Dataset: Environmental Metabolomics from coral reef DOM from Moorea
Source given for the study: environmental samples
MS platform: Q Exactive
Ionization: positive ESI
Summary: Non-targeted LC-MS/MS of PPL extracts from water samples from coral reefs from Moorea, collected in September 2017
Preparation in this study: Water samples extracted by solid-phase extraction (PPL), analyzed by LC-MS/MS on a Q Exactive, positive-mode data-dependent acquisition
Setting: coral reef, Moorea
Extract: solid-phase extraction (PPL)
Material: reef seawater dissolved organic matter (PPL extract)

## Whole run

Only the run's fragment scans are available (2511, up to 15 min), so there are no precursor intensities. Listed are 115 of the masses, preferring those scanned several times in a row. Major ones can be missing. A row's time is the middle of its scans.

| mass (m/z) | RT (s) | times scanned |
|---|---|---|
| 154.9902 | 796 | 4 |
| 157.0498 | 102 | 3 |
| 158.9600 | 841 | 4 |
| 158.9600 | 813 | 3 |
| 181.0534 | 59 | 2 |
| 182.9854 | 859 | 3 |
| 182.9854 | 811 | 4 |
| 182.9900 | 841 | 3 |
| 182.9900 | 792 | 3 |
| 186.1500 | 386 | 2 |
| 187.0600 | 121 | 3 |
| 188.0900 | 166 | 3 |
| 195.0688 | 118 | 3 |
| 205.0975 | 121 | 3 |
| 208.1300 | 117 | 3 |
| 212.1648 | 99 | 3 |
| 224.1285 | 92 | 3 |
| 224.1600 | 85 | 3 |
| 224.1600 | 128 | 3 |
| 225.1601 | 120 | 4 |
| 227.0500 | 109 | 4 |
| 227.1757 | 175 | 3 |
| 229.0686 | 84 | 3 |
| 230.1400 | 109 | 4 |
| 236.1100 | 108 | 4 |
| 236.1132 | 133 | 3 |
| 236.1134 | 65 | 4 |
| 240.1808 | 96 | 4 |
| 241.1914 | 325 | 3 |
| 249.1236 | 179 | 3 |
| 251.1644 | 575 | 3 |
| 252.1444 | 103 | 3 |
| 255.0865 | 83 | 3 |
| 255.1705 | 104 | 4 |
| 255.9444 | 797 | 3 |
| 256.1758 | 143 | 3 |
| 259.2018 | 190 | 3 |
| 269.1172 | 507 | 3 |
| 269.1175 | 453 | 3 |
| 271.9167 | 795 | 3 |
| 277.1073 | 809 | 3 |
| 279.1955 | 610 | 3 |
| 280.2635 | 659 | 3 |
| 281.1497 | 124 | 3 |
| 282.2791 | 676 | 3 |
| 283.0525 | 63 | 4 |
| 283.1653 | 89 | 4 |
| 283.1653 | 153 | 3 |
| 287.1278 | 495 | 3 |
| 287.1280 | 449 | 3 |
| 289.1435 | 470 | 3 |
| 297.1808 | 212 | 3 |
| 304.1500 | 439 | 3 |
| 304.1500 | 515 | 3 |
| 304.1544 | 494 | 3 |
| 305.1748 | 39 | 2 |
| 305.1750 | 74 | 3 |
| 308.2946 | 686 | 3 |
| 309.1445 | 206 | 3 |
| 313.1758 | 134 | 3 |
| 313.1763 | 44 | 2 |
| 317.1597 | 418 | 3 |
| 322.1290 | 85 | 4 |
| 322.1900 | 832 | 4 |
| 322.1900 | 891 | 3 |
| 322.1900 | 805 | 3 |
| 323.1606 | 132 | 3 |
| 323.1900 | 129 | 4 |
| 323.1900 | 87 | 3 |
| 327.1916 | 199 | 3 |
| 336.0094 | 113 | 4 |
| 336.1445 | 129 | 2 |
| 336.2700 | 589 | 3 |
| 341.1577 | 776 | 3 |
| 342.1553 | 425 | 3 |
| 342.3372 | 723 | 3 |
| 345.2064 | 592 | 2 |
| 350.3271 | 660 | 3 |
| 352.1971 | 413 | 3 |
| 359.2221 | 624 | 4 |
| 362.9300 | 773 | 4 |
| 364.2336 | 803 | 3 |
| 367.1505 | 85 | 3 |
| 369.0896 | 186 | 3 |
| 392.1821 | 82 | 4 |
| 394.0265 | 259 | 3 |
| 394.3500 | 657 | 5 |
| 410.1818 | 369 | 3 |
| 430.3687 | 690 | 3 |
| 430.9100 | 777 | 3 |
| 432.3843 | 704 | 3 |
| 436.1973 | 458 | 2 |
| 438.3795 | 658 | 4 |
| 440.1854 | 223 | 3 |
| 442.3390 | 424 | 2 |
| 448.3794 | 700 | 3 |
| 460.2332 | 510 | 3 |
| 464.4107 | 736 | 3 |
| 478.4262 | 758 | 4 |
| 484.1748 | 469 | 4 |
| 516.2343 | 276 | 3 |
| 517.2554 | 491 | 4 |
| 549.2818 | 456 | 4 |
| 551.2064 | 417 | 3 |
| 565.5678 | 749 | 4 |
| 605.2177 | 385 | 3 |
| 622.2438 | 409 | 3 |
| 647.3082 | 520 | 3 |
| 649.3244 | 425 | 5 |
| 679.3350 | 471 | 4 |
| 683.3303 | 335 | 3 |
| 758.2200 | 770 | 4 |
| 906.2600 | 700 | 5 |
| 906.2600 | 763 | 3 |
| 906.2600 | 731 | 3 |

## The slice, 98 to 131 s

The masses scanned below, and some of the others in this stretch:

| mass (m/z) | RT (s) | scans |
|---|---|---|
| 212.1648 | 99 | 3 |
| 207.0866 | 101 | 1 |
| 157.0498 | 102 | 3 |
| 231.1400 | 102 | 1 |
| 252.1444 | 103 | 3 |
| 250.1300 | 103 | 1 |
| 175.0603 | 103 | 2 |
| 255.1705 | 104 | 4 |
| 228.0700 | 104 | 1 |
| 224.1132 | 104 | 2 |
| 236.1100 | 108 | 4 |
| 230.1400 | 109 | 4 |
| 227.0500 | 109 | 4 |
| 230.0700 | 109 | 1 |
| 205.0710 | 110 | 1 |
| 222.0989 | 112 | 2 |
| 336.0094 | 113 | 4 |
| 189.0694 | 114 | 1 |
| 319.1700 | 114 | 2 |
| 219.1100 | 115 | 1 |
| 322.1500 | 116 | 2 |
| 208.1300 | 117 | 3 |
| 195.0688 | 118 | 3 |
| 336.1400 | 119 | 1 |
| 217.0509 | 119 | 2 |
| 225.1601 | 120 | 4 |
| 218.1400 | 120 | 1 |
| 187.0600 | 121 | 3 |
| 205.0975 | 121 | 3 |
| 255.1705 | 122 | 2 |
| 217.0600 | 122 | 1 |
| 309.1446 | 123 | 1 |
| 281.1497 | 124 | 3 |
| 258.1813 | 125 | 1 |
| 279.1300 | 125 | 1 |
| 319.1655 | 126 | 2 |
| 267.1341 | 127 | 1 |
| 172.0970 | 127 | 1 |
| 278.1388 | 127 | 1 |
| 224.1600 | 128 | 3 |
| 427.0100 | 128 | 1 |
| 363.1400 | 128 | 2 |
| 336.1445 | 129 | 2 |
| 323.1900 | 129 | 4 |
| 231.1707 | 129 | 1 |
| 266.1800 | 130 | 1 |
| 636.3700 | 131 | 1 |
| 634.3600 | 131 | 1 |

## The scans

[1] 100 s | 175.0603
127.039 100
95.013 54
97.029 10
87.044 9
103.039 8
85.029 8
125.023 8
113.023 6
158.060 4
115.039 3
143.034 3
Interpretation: Peaks explained: 127.039 C6H7O3+, 95.013 C5H3O2+. Ion formula C7H11O5+; adduct and structure open.

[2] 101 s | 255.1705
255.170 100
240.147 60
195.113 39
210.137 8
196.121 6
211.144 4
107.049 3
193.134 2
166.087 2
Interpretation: Tentative composition C13H23N2O3+.

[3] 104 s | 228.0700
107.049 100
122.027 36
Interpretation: Ion C10H14NO3S+, likely [M+H]+ of C10H13NO3S; structure open. Class: Carboxylic acids and derivatives.
Ranked candidates for C10H13NO3S [M+H]+: 2-[(2-hydroxyphenyl)methylamino]-3-sulfanylpropanoic acid, O=C(O)C(CS)NCc1ccccc1O: 23%; none of these: 77%

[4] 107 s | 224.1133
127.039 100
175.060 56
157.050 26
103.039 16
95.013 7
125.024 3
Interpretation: Ion C8H18NO6+, likely [M+NH4]+ of C8H14O6; structure open.

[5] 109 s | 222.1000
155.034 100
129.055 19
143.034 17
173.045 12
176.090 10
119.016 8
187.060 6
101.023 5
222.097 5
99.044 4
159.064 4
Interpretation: Tentative composition C8H16NO6+.

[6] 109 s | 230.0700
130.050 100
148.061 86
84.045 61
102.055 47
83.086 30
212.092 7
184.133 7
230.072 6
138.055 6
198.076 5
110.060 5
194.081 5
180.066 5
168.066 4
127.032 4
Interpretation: Low-mass fragments fit 138.055 C7H8NO2+, 102.055 C4H8NO2+, 84.045 C4H6NO+, 83.086 C6H11+. Possible markers: 84.045 (glutamate or glutamine fragment). Tentative formulas, best first: C6H16NO6S+, score 0.08.

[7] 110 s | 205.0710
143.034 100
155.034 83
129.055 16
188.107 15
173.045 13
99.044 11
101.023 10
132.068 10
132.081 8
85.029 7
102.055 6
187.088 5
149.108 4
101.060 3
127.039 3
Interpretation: Ion formula C8H13O6+; adduct and structure open.

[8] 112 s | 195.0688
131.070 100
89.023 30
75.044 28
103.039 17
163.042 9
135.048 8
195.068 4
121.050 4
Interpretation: Fragment formulas: 131.070 C6H11O3+, 89.023 C3H5O3+, 75.044 C3H7O2+. Ion C7H15O4S+, likely [M+H]+ of C7H14O4S; structure open.

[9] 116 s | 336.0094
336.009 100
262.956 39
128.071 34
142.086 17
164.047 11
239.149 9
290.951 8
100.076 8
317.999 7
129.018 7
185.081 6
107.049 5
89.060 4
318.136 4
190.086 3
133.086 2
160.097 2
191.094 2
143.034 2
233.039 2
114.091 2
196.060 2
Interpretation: Precursor loses H2O to 317.999, C2H7N to 290.951. Low-mass fragments fit 129.018 C5H5O4+, 128.071 C6H10NO2+, 107.049 C7H7O+, 100.076 C5H10NO+, 89.060 C4H9O2+. Tentative formulas, best first: C8H12NNaO10P+, score 0.82; C9H12ClNNaO9+, score 0.14. The first would be C8H12NO10P as [M+Na]+.

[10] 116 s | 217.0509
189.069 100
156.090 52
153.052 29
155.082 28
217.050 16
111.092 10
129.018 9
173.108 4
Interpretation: Comes out with scan 8, and together they fit one molecule, C7H14O4S, as [M+H]+ there and [M+Na]+ here. So this ion is probably C7H14NaO4S+.

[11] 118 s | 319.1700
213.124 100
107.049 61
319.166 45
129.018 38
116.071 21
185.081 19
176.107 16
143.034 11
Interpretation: Low-mass fragments fit 143.034 C6H7O4+, 129.018 C5H5O4+, 116.071 C5H10NO2+, 107.049 C7H7O+.

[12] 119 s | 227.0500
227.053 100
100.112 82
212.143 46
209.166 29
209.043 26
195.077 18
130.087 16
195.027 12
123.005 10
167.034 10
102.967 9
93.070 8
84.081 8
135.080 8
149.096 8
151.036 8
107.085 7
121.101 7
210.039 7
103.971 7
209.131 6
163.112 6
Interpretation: Low-mass fragments fit 135.080 C9H11O+, 107.085 C8H11+, 93.070 C7H9+, 84.081 C5H10N+.

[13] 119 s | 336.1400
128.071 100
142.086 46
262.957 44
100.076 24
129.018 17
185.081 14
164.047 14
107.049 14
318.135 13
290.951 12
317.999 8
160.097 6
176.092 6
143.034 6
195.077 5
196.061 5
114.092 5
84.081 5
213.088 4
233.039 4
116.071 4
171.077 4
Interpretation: Low-mass fragments fit 160.097 C7H14NO3+, 142.086 C7H12NO2+, 128.071 C6H10NO2+, 107.049 C7H7O+, 100.076 C5H10NO+.

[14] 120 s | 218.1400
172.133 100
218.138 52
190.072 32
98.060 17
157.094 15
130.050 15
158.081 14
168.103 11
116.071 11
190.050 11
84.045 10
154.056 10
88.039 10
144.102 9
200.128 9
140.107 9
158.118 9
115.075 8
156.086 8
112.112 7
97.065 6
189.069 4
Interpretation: Precursor loses CH2O2 to 172.133. Low-mass fragments fit 172.133 C9H18NO2+, 158.081 C7H12NO3+, 130.050 C5H8NO3+, 116.071 C5H10NO2+, 98.060 C5H8NO+.

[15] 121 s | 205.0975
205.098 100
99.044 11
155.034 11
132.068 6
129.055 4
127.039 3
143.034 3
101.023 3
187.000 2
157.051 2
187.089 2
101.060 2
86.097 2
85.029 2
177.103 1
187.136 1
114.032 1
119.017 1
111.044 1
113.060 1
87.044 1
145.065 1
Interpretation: Low-mass fragments fit 113.060 C6H9O2+, 111.044 C6H7O2+, 101.060 C5H9O2+, 99.044 C5H7O2+, 85.029 C4H5O2+.

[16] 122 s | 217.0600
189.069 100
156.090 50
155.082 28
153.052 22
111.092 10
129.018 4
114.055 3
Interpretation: Low-mass fragments fit 155.082 C7H11N2O2+.

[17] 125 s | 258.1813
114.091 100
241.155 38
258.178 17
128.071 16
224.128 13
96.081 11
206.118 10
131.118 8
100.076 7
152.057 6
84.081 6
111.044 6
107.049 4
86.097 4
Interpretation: Fragment formulas: 241.155 C12H21N2O3+, 128.071 C6H10NO2+, 114.091 C6H12NO+, 96.081 C6H10N+. Ion C12H24N3O3+, likely [M+H]+ of C12H23N3O3; structure open.
Ranked candidates for C12H23N3O3 [M+H]+: NC(=O)CCCCCNC(=O)CCCCC(N)=O (in silico): 18%; none of these: 82%

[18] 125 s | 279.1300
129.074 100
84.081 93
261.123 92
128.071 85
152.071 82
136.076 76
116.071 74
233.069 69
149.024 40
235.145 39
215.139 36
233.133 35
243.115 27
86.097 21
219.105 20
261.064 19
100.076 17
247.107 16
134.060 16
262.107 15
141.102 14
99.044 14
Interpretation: Low-mass fragments fit 152.071 C8H10NO2+, 136.076 C8H10NO+, 128.071 C6H10NO2+, 116.071 C5H10NO2+, 84.081 C5H10N+. Possible markers: 136.076 (tyrosine immonium), 84.081 (lysine or pipecolate immonium).

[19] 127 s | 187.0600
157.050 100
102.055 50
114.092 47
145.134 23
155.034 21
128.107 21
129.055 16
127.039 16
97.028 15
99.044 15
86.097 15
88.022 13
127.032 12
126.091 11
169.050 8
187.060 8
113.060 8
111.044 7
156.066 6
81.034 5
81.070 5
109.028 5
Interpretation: Precursor loses CH2O to 157.050, CH4O to 155.034, C2H4O2 to 127.039. Low-mass fragments fit 157.050 C7H9O4+, 155.034 C7H7O4+, 129.055 C6H9O3+, 127.039 C6H7O3+, 97.028 C5H5O2+.

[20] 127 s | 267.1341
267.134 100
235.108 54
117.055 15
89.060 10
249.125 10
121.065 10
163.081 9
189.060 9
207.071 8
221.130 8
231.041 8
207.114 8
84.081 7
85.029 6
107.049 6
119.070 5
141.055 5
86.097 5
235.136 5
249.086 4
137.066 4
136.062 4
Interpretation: Precursor loses CH4O to 235.108. Ion C13H19N2O4+, likely [M+H]+ of C13H18N2O4; structure open.

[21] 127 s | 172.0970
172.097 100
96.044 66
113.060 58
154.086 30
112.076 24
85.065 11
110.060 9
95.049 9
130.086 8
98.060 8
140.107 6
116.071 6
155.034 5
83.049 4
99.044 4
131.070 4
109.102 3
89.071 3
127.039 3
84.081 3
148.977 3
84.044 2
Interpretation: Ion formula C8H14NO3+; adduct and structure open.

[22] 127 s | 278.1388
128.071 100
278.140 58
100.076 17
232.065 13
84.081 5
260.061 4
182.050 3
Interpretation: Ion formula C15H20NO4+; adduct and structure open. This scan alone may not settle the call.

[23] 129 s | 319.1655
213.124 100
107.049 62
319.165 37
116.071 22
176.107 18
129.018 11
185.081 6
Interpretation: Fragments: 213.124 C10H17N2O3+, 116.071 C5H10NO2+, 107.049 C7H7O+. Ion C17H23N2O4+, likely [M+H]+ of C17H22N2O4; structure open.

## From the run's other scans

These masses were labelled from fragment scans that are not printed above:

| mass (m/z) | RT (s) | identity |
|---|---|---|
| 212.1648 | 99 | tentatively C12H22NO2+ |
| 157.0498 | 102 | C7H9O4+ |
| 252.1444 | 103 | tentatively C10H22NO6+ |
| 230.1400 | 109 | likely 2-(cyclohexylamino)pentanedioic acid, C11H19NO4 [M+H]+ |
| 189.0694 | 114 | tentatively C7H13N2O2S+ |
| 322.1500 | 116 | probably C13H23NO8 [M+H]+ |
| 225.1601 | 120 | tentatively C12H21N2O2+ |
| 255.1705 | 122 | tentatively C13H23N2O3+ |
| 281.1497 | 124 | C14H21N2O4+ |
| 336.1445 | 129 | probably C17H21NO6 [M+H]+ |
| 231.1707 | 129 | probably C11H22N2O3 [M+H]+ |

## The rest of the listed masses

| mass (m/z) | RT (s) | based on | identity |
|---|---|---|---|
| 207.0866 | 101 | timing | probably [M+H]+ of the molecule that gives 224.1132 (C8H14O6) |
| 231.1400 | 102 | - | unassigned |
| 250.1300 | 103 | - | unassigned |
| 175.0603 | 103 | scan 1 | C7H11O5+ |
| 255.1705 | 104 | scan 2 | tentatively C13H23N2O3+ |
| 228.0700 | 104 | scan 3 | probably C10H13NO3S [M+H]+ |
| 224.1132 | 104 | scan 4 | probably C8H14O6 [M+NH4]+ |
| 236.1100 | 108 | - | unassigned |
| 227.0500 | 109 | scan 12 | unassigned |
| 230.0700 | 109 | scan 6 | unassigned |
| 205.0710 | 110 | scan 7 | C8H13O6+ |
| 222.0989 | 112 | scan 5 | tentatively C8H16NO6+ |
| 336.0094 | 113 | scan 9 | unassigned |
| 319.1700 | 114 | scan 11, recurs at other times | unassigned (perhaps background, or a peak's tail) |
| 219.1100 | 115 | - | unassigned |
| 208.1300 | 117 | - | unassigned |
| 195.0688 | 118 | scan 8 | probably C7H14O4S [M+H]+ |
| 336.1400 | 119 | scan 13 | unassigned |
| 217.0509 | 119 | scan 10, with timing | probably [M+Na]+ of the molecule that gives 195.0688 (C7H14O4S) |
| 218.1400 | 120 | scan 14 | unassigned |
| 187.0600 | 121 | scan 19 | unassigned |
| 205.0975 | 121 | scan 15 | unassigned |
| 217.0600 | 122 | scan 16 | unassigned |
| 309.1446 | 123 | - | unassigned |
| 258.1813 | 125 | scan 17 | probably C12H23N3O3 [M+H]+ |
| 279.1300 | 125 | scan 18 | unassigned |
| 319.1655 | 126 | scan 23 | probably C17H22N2O4 [M+H]+ |
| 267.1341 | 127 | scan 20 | probably C13H18N2O4 [M+H]+ |
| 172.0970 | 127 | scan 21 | C8H14NO3+ |
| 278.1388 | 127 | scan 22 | probably C15H20NO4+ |
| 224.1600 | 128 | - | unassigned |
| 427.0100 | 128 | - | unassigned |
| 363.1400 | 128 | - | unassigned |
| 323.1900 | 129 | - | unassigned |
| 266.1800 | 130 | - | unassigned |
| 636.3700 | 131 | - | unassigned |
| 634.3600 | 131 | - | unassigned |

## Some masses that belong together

- At 104 s, 2 masses probably come from one molecule, C8H14O6: 224.1132 [M+NH4]+ and 207.0866 [M+H]+.
- At 118 s, 2 masses probably come from one molecule, C7H14O4S: 195.0688 [M+H]+ and 217.0509 [M+Na]+.